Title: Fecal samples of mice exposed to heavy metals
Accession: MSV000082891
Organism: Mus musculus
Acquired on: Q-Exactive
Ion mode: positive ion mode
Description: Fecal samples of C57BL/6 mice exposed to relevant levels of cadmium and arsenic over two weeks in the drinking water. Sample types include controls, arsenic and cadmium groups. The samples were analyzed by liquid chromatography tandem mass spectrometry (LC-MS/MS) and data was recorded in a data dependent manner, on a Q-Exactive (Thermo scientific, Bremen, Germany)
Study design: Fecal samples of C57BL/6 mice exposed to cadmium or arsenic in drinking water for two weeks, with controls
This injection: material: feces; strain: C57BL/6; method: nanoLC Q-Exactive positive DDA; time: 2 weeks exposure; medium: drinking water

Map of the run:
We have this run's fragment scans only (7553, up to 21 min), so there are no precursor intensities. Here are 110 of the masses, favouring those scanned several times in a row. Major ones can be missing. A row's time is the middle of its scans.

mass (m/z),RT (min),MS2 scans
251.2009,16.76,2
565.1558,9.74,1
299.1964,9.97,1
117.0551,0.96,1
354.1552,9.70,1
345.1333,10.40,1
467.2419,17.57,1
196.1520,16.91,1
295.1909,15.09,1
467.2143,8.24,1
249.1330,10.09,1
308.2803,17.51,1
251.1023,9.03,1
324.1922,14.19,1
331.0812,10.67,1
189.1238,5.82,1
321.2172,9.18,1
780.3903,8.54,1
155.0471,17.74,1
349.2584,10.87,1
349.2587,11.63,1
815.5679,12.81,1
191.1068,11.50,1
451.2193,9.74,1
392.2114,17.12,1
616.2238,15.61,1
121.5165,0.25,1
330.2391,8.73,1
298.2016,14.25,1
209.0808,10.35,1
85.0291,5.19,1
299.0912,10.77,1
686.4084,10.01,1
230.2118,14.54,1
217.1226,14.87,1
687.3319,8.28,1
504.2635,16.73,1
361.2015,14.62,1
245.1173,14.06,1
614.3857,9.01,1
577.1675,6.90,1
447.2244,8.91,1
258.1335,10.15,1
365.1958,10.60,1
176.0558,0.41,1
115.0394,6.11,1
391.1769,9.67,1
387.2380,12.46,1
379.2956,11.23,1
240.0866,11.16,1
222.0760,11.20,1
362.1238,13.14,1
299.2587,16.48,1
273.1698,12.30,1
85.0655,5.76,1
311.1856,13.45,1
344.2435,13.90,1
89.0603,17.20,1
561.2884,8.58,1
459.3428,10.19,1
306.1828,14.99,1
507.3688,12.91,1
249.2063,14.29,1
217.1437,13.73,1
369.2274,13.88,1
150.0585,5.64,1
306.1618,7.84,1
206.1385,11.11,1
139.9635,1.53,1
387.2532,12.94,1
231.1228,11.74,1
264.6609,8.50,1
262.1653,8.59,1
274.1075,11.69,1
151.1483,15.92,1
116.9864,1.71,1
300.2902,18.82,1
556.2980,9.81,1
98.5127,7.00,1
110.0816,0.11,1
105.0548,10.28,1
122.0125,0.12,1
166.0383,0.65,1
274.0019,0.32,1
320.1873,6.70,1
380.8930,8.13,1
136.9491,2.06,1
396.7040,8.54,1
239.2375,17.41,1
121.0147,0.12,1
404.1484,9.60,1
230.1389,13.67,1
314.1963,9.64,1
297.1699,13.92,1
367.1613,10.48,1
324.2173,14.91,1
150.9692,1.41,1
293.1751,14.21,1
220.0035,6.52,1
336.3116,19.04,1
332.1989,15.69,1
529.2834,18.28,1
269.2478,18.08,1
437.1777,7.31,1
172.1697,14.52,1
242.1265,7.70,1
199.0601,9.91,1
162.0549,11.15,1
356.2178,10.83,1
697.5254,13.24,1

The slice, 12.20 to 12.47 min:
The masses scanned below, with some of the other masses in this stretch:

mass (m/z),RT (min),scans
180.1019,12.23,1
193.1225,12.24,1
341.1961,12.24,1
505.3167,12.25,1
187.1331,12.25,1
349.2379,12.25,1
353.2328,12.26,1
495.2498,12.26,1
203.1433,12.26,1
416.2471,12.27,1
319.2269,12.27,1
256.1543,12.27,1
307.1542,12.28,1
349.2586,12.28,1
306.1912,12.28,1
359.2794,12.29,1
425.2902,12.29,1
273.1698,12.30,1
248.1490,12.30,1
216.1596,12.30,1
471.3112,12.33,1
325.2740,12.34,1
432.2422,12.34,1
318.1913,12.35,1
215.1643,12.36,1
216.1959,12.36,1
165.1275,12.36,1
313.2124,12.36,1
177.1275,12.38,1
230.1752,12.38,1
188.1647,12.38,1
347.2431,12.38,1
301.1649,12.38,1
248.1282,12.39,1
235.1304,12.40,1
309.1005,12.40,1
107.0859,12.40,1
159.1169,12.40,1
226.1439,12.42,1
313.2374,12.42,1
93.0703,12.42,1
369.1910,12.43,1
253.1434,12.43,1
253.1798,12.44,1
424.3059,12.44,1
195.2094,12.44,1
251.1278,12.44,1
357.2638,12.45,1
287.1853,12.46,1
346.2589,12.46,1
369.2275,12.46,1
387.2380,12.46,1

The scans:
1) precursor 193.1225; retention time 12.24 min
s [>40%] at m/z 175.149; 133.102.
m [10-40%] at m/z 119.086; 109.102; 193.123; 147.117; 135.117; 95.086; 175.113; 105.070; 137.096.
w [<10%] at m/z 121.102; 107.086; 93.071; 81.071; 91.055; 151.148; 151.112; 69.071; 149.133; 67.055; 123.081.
Ion formula C12H17O2+; adduct and structure open. Confidence 1.00.
Peak formulas, by exact mass: 67.055 C5H7+ loss of C7H10O2; 69.071 C5H9+ loss of C7H8O2; 81.071 C6H9+ loss of C6H8O2; 91.055 C7H7+ loss of C5H10O2; 93.071 C7H9+ loss of C5H8O2; 95.086 C7H11+ loss of C5H6O2; 105.070 C8H9+ loss of C4H8O2; 107.086 C8H11+ loss of C4H6O2; 109.102 C8H13+ loss of C4H4O2; 119.086 C9H11+ loss of C3H6O2; 121.102 C9H13+ loss of C3H4O2; 123.081 C8H11O+ loss of C4H6O; 133.102 C10H13+ loss of C2H4O2; 135.117 C10H15+ loss of C2H2O2; 137.096 C9H13O+ loss of C3H4O; 147.117 C11H15+ loss of CH2O2; 149.133 C11H17+ loss of CO2; 151.112 C10H15O+ loss of C2H2O; 175.113 C12H15O+ loss of H2O; 193.123 precursor

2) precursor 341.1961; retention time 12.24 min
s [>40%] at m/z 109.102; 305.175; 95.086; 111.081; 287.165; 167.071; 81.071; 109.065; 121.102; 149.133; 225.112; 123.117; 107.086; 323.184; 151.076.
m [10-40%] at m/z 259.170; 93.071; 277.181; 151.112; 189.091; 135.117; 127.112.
Ion formula C18H29O6+; adduct and structure open. Confidence 0.99.
Peak formulas, by exact mass: 81.071 C6H9+; 93.071 C7H9+; 95.086 C7H11+; 107.086 C8H11+; 109.065 C7H9O+; 109.102 C8H13+; 111.081 C7H11O+; 121.102 C9H13+; 123.117 C9H15+; 127.112 C8H15O+; 135.117 C10H15+; 149.133 C11H17+ loss of C7H12O6; 151.076 C9H11O2+ loss of C9H18O4; 151.112 C10H15O+ loss of C8H14O5; 167.071 C9H11O3+ loss of C9H18O3; 225.112 C12H17O4+ loss of C6H12O2; 259.170 C17H23O2+; 277.181 C17H25O3+ loss of CH2O2 + H2O; 287.165 C18H23O3+ loss of 3 H2O; 305.175 C18H25O4+ loss of 2 H2O

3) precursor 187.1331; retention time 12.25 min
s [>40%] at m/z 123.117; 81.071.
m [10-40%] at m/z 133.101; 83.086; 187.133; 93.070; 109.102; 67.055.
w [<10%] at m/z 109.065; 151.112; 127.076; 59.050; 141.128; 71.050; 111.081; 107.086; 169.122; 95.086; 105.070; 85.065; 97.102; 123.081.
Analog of 3-hydroxy-8-undecenoic acid (CCC=CCCCCC(O)CC(=O)O); mass difference -14.0157, -CH2. Ion C10H19O3+, neutral C10H18O3. The scaffold is a hypothesis.
Peak formulas, by exact mass: 59.050 C3H7O+ loss of C7H12O2; 67.055 C5H7+ loss of C5H12O3; 71.050 C4H7O+ loss of C6H12O2; 81.071 C6H9+ loss of C4H10O3; 83.086 C6H11+ loss of C4H8O3; 85.065 C5H9O+ loss of C5H10O2; 93.070 C7H9+; 95.086 C7H11+ loss of C3H8O3; 97.102 C7H13+ loss of C3H6O3; 105.070 C8H9+; 107.086 C8H11+; 109.065 C7H9O+; 109.102 C8H13+ loss of C2H6O3; 123.081 C8H11O+; 123.117 C9H15+ loss of CH2O2 + H2O; 127.076 C7H11O2+ loss of C3H8O; 133.101 C10H13+ loss of 3 H2O; 141.128 C9H17O+ loss of CH2O2; 151.112 C10H15O+ loss of 2 H2O; 169.122 C10H17O2+ loss of H2O; 187.133 precursor

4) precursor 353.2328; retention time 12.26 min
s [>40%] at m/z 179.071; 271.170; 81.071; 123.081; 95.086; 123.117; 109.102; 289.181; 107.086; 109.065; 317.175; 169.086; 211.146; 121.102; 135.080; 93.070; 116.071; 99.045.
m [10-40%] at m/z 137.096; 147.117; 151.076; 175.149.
Likely formula C20H32O5 ([M+H]+, ion C20H33O5+). Confidence 0.92.
Peak formulas, by exact mass: 81.071 C6H9+; 93.070 C7H9+; 95.086 C7H11+; 99.045 C5H7O2+; 107.086 C8H11+; 109.065 C7H9O+; 109.102 C8H13+; 121.102 C9H13+; 123.081 C8H11O+; 123.117 C9H15+; 135.080 C9H11O+; 137.096 C9H13O+; 147.117 C11H15+; 151.076 C9H11O2+; 169.086 C9H13O3+ loss of C11H20O2; 175.149 C13H19+ loss of C7H14O5; 179.071 C10H11O3+ loss of C10H22O2; 271.170 C18H23O2+; 289.181 C18H25O3+

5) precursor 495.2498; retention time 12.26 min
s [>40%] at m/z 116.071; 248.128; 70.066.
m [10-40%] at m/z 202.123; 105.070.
Ion formula probably C28H35N2O6+. Confidence 0.83.
Peak formulas, by exact mass: 70.066 C4H8N+; 105.070 C8H9+; 116.071 C5H10NO2+; 202.123 C13H16NO+; 248.128 C14H18NO3+

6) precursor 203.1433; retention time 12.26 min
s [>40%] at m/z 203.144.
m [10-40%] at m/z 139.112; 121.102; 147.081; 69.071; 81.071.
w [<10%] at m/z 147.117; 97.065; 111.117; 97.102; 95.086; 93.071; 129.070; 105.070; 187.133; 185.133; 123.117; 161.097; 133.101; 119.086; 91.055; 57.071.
Ion formula C14H19O+; adduct and structure open. Confidence 0.99.
Peak formulas, by exact mass: 57.071 C4H9+ loss of C10H10O; 69.071 C5H9+ loss of C9H10O; 81.071 C6H9+ loss of C8H10O; 91.055 C7H7+ loss of C7H12O; 93.071 C7H9+ loss of C7H10O; 95.086 C7H11+ loss of C7H8O; 97.065 C6H9O+ loss of C8H10; 97.102 C7H13+ loss of C7H6O; 105.070 C8H9+ loss of C6H10O; 111.117 C8H15+ loss of C6H4O; 119.086 C9H11+ loss of C5H8O; 121.102 C9H13+ loss of C5H6O; 123.117 C9H15+ loss of C5H4O; 129.070 C10H9+ loss of C4H10O; 133.101 C10H13+ loss of C4H6O; 139.112 C9H15O+ loss of C5H4; 147.081 C10H11O+ loss of C4H8; 147.117 C11H15+ loss of C3H4O; 161.097 C11H13O+ loss of C3H6; 185.133 C14H17+ loss of H2O; 203.144 precursor

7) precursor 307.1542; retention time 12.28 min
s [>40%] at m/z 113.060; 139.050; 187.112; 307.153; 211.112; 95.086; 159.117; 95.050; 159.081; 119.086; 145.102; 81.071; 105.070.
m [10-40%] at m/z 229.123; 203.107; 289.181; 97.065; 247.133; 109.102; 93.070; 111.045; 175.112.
Neutral losses: C2H4O2 to 247.133, C5H8O4 to 175.112, C6H10O5 to 145.102. Fragments with one fitting formula: 159.117 C12H15+, 145.102 C11H13+, 119.086 C9H11+, 113.060 C6H9O2+, 111.045 C6H7O2+, 109.102 C8H13+, 105.070 C8H9+, 97.065 C6H9O+, 95.086 C7H11+, 95.050 C6H7O+, 93.070 C7H9+, 81.071 C6H9+.

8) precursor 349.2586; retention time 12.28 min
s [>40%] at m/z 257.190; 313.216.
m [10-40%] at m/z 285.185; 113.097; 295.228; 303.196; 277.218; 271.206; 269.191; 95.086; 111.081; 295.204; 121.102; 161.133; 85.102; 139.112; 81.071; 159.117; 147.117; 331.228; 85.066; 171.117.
Ion formula C18H37O6+; adduct and structure open. Another ion of the same compound would help confirm this. Confidence 0.91.
Peak formulas, by exact mass: 81.071 C6H9+; 85.066 C5H9O+; 85.102 C6H13+; 95.086 C7H11+; 111.081 C7H11O+; 113.097 C7H13O+; 121.102 C9H13+; 139.112 C9H15O+; 147.117 C11H15+; 159.117 C12H15+; 161.133 C12H17+; 171.117 C13H15+; 277.218 C18H29O2+; 295.228 C18H31O3+ loss of 3 H2O

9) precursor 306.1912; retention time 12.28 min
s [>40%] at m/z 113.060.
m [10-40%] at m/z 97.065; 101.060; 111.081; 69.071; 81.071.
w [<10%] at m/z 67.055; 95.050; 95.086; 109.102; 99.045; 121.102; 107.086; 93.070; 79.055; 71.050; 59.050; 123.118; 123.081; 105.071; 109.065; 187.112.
Likely formula C14H24O6 ([M+NH4]+, ion C14H28NO6+). Confidence 0.76.
Peak formulas, by exact mass: 59.050 C3H7O+; 67.055 C5H7+; 69.071 C5H9+; 71.050 C4H7O+; 79.055 C6H7+; 81.071 C6H9+; 93.070 C7H9+; 95.050 C6H7O+; 95.086 C7H11+; 97.065 C6H9O+; 99.045 C5H7O2+; 101.060 C5H9O2+; 105.071 C8H9+; 107.086 C8H11+; 109.065 C7H9O+; 109.102 C8H13+ loss of C6H15NO6; 111.081 C7H11O+ loss of C7H17NO5; 113.060 C6H9O2+ loss of C8H19NO4; 121.102 C9H13+; 123.081 C8H11O+; 123.118 C9H15+ loss of C5H13NO6; 187.112 C13H15O+

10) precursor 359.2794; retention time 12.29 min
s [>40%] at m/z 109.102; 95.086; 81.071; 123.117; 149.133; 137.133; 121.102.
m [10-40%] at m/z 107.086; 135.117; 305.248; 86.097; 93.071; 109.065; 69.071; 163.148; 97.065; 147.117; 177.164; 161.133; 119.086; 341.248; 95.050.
Neutral losses: 3 H2O to 305.248. Fragments with one fitting formula: 149.133 C11H17+, 147.117 C11H15+, 137.133 C10H17+, 135.117 C10H15+, 123.117 C9H15+, 121.102 C9H13+, 119.086 C9H11+, 109.102 C8H13+, 109.065 C7H9O+, 107.086 C8H11+, 97.065 C6H9O+, 95.086 C7H11+, 95.050 C6H7O+, 93.071 C7H9+, 86.097 C5H12N+, 81.071 C6H9+, 69.071 C5H9+. Commonly read as 86.097 (leucine or isoleucine immonium), though other structures fit.

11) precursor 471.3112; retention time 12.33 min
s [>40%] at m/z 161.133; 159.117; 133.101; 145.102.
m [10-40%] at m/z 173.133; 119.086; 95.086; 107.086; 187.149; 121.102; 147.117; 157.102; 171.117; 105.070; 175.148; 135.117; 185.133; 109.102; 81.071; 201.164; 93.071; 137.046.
Fragments with one fitting formula: 173.133 C13H17+, 171.117 C13H15+, 161.133 C12H17+, 159.117 C12H15+, 157.102 C12H13+, 147.117 C11H15+, 145.102 C11H13+, 135.117 C10H15+, 133.101 C10H13+, 121.102 C9H13+, 119.086 C9H11+, 109.102 C8H13+, 107.086 C8H11+, 105.070 C8H9+, 95.086 C7H11+, 93.071 C7H9+, 81.071 C6H9+.

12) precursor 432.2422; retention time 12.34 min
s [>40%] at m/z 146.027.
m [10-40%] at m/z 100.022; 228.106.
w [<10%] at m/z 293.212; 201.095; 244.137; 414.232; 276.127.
Likely formula C21H37NO6S ([M+H]+, ion C21H38NO6S+). This scan alone may not settle the call. Confidence 0.72.
Peak formulas, by exact mass: 100.022 C4H6NS+; 146.027 C5H8NO2S+; 201.095 C10H17O2S+; 228.106 C11H18NO2S+; 244.137 C12H22NO2S+ loss of C9H16O4; 293.212 C18H29O3+ loss of C3H9NO3S; 414.232 C21H36NO5S+ loss of H2O

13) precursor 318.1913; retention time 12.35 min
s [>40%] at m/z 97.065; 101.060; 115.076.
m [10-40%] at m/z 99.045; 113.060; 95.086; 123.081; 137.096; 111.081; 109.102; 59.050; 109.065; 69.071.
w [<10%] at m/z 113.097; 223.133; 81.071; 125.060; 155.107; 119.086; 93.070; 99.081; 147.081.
Likely formula C15H24O6 ([M+NH4]+, ion C15H28NO6+). Confidence 0.87.
Ranked candidates for C15H24O6 [M+NH4]+: CC=COC1C(C2COC(C)(C)O2)OC2OC(C)(C)OC21: 0.11; not listed: 0.89
Peak formulas, by exact mass: 59.050 C3H7O+; 69.071 C5H9+; 81.071 C6H9+; 93.070 C7H9+; 95.086 C7H11+; 97.065 C6H9O+; 99.045 C5H7O2+; 99.081 C6H11O+; 101.060 C5H9O2+; 109.065 C7H9O+; 109.102 C8H13+; 111.081 C7H11O+; 113.060 C6H9O2+; 113.097 C7H13O+; 115.076 C6H11O2+; 119.086 C9H11+; 123.081 C8H11O+ loss of C7H17NO5; 125.060 C7H9O2+ loss of C8H19NO4; 137.096 C9H13O+ loss of C6H15NO5; 147.081 C10H11O+; 155.107 C9H15O2+ loss of C6H13NO4; 223.133 C13H19O3+

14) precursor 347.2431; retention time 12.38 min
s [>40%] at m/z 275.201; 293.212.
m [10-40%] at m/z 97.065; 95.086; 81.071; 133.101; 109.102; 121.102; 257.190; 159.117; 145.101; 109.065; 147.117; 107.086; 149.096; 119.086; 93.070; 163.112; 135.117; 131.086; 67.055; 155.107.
Likely formula C18H34O6 ([M+H]+, ion C18H35O6+). Confidence 0.97.
Peak formulas, by exact mass: 67.055 C5H7+; 81.071 C6H9+; 93.070 C7H9+; 95.086 C7H11+; 97.065 C6H9O+; 107.086 C8H11+; 109.065 C7H9O+; 109.102 C8H13+; 119.086 C9H11+; 121.102 C9H13+; 131.086 C10H11+; 133.101 C10H13+; 135.117 C10H15+; 145.101 C11H13+; 147.117 C11H15+; 149.096 C10H13O+; 155.107 C9H15O2+ loss of C9H20O4; 159.117 C12H15+; 163.112 C11H15O+; 257.190 C18H25O+; 275.201 C18H27O2+; 293.212 C18H29O3+ loss of 3 H2O

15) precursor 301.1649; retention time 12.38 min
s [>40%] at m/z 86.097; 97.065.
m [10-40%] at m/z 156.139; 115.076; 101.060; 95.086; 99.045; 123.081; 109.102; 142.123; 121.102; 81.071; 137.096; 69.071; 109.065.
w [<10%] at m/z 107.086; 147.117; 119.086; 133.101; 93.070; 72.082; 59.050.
Elutes with scan 13, and together they fit one molecule, C15H24O6, as [M+NH4]+ there and [M+H]+ here. From this scan alone: Neutral losses: C6H12O6 to 121.102. Fragments with one fitting formula: 147.117 C11H15+, 133.101 C10H13+, 121.102 C9H13+, 119.086 C9H11+, 115.076 C6H11O2+, 109.102 C8H13+, 109.065 C7H9O+, 107.086 C8H11+, 101.060 C5H9O2+, 99.045 C5H7O2+, 97.065 C6H9O+, 95.086 C7H11+, 93.070 C7H9+, 86.097 C5H12N+, 81.071 C6H9+, 72.082 C4H10N+, 69.071 C5H9+, 59.050 C3H7O+. Commonly read as 86.097 (leucine or isoleucine immonium), though other structures fit.

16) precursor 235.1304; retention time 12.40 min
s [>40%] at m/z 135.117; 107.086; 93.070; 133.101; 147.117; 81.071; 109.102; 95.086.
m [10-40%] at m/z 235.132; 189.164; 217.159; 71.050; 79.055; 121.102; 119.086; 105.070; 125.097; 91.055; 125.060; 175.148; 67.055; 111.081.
Fragments with one fitting formula: 135.117 C10H15+, 125.060 C7H9O2+, 121.102 C9H13+, 111.081 C7H11O+, 109.102 C8H13+, 107.086 C8H11+, 95.086 C7H11+, 93.070 C7H9+, 81.071 C6H9+, 79.055 C6H7+, 71.050 C4H7O+, 67.055 C5H7+.

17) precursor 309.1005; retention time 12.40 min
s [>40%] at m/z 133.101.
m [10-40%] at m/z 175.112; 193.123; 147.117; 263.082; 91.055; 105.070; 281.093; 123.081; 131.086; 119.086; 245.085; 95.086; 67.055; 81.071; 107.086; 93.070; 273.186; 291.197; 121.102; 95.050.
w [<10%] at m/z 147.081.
Ion formula probably C12H21O7S+. Confidence 0.59.
Peak formulas, by exact mass: 67.055 C5H7+; 81.071 C6H9+; 91.055 C7H7+; 93.070 C7H9+; 95.050 C6H7O+; 95.086 C7H11+; 105.070 C8H9+; 107.086 C8H11+; 119.086 C9H11+; 121.102 C9H13+ loss of C3H8O7S; 123.081 C8H11O+ loss of C4H10O6S; 131.086 C10H11+; 133.101 C10H13+; 147.081 C10H11O+; 147.117 C11H15+; 245.085 C11H17O4S+ loss of CH2O2 + H2O

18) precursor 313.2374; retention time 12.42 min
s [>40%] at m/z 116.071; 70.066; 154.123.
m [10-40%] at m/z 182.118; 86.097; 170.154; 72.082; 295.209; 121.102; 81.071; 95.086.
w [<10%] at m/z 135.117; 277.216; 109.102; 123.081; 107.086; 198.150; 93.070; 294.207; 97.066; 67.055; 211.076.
Fragments with one fitting formula: 135.117 C10H15+, 123.081 C8H11O+, 121.102 C9H13+, 109.102 C8H13+, 107.086 C8H11+, 97.066 C6H9O+, 95.086 C7H11+, 93.070 C7H9+, 86.097 C5H12N+, 81.071 C6H9+, 72.082 C4H10N+, 70.066 C4H8N+, 67.055 C5H7+. Commonly read as 86.097 (leucine or isoleucine immonium), 70.066 (proline immonium), though other structures fit.

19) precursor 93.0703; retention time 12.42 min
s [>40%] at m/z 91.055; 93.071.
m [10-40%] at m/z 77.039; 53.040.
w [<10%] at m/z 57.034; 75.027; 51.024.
Ion formula C7H9+; adduct and structure open.

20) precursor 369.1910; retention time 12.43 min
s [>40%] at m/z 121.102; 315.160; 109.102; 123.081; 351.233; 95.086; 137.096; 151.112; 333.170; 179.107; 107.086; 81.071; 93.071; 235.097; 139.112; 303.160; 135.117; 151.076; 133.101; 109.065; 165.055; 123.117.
Likely formula C19H28O7 ([M+H]+, ion C19H29O7+). Confidence 0.85.
Peak formulas, by exact mass: 81.071 C6H9+; 93.071 C7H9+; 95.086 C7H11+; 107.086 C8H11+; 109.065 C7H9O+; 109.102 C8H13+; 121.102 C9H13+; 123.081 C8H11O+; 123.117 C9H15+; 133.101 C10H13+; 135.117 C10H15+; 137.096 C9H13O+; 139.112 C9H15O+; 151.076 C9H11O2+; 151.112 C10H15O+; 165.055 C9H9O3+; 179.107 C11H15O2+ loss of C8H14O5; 235.097 C13H15O4+ loss of C6H14O3; 303.160 C18H23O4+; 315.160 C19H23O4+ loss of 3 H2O; 333.170 C19H25O5+ loss of 2 H2O

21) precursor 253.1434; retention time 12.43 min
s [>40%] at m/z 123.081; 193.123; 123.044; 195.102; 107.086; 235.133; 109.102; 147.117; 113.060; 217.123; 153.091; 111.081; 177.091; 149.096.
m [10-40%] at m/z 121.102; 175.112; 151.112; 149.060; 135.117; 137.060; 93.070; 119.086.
Ion formula C14H21O4+; adduct and structure open. This scan alone may not settle the call. Confidence 0.97.
Peak formulas, by exact mass: 93.070 C7H9+ loss of C7H12O4; 107.086 C8H11+ loss of C6H10O4; 109.102 C8H13+ loss of C6H8O4; 111.081 C7H11O+ loss of C7H10O3; 113.060 C6H9O2+ loss of C8H12O2; 119.086 C9H11+ loss of C5H10O4; 121.102 C9H13+ loss of C5H8O4; 123.044 C7H7O2+ loss of C7H14O2; 123.081 C8H11O+ loss of C6H10O3; 135.117 C10H15+ loss of C4H6O4; 137.060 C8H9O2+ loss of C6H12O2; 147.117 C11H15+ loss of C3H6O4; 149.060 C9H9O2+ loss of C5H12O2; 149.096 C10H13O+ loss of C4H8O3; 151.112 C10H15O+ loss of C4H6O3; 153.091 C9H13O2+ loss of C5H8O2; 175.112 C12H15O+ loss of C2H6O3; 177.091 C11H13O2+ loss of C3H8O2; 193.123 C12H17O2+ loss of C2H4O2; 195.102 C11H15O3+ loss of C3H6O; 217.123 C14H17O2+ loss of 2 H2O; 235.133 C14H19O3+ loss of H2O

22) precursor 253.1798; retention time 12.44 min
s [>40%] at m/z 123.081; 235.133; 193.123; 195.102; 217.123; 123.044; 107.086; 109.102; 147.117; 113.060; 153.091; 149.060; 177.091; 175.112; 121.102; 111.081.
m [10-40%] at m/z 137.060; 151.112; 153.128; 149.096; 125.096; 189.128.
Likely formula C15H24O3 ([M+H]+, ion C15H25O3+). Confidence 0.87.
Peak formulas, by exact mass: 107.086 C8H11+ loss of C7H14O3; 109.102 C8H13+ loss of C7H12O3; 111.081 C7H11O+ loss of C8H14O2; 113.060 C6H9O2+ loss of C9H16O; 121.102 C9H13+ loss of C6H12O3; 123.044 C7H7O2+ loss of C8H18O; 123.081 C8H11O+ loss of C7H14O2; 125.096 C8H13O+ loss of C7H12O2; 137.060 C8H9O2+ loss of C7H16O; 147.117 C11H15+ loss of C4H10O3; 149.096 C10H13O+ loss of C5H12O2; 151.112 C10H15O+ loss of C5H10O2; 153.091 C9H13O2+ loss of C6H12O; 153.128 C10H17O+ loss of C5H8O2; 175.112 C12H15O+; 189.128 C13H17O+; 193.123 C12H17O2+ loss of C3H8O; 195.102 C11H15O3+ loss of C4H10

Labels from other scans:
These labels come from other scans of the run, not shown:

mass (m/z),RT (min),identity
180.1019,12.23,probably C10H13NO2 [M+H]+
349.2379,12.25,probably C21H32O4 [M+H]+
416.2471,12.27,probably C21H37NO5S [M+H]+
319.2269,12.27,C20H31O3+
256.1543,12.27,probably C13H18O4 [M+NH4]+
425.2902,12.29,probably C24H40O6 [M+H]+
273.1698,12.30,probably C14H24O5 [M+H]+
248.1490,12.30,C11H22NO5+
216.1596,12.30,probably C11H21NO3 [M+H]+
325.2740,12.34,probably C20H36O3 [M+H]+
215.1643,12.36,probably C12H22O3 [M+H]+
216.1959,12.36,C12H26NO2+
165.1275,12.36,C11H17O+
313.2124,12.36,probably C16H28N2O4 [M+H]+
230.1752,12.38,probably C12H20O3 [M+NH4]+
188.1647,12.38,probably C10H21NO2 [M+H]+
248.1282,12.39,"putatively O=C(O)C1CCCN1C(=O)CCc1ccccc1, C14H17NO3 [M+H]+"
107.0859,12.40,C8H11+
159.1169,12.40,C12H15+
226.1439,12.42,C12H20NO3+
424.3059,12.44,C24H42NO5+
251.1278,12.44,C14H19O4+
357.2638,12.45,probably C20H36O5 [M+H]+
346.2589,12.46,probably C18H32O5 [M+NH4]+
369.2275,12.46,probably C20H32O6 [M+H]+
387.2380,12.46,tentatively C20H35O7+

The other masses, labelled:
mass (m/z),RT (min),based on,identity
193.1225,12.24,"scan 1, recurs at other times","C12H17O2+ (perhaps background, or a peak's tail)"
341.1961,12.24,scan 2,C18H29O6+
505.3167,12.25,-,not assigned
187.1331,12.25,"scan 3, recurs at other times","C10H19O3+ (perhaps background, or a peak's tail)"
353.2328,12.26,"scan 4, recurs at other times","probably C20H32O5 [M+H]+ (perhaps background, or a peak's tail)"
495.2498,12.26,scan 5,tentatively C28H35N2O6+
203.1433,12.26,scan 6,C14H19O+
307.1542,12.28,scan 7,not assigned
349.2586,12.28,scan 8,probably C18H37O6+
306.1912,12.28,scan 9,probably C14H24O6 [M+NH4]+
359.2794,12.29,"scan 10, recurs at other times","not assigned (perhaps background, or a peak's tail)"
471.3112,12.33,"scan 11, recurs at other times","not assigned (perhaps background, or a peak's tail)"
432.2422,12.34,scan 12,probably C21H37NO6S [M+H]+
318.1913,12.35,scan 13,probably C15H24O6 [M+NH4]+
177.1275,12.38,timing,probably [M+H-2H2O]+ of the molecule that gives 230.1752 (C12H20O3)
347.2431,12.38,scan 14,probably C18H34O6 [M+H]+
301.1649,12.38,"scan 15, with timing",probably [M+H]+ of the molecule that gives 318.1913 (C15H24O6)
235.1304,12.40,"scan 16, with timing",probably [M+Na]+ of the molecule that gives 230.1752 (C12H20O3)
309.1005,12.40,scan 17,tentatively C12H21O7S+
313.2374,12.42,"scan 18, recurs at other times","not assigned (perhaps background, or a peak's tail)"
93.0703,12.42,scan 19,probably C7H9+
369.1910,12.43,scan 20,probably C19H28O7 [M+H]+
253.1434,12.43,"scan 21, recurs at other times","probably C14H21O4+ (perhaps background, or a peak's tail)"
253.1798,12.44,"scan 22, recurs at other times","probably C15H24O3 [M+H]+ (perhaps background, or a peak's tail)"
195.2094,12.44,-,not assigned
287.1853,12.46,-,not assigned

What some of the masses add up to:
- At 12.35 min, 2 masses probably come from one molecule, C15H24O6: 318.1913 [M+NH4]+ and 301.1649 [M+H]+.
- At 12.38 min, 3 masses probably come from one molecule, C12H20O3: 230.1752 [M+NH4]+, 235.1304 [M+Na]+ and 177.1275 [M+H-2H2O]+.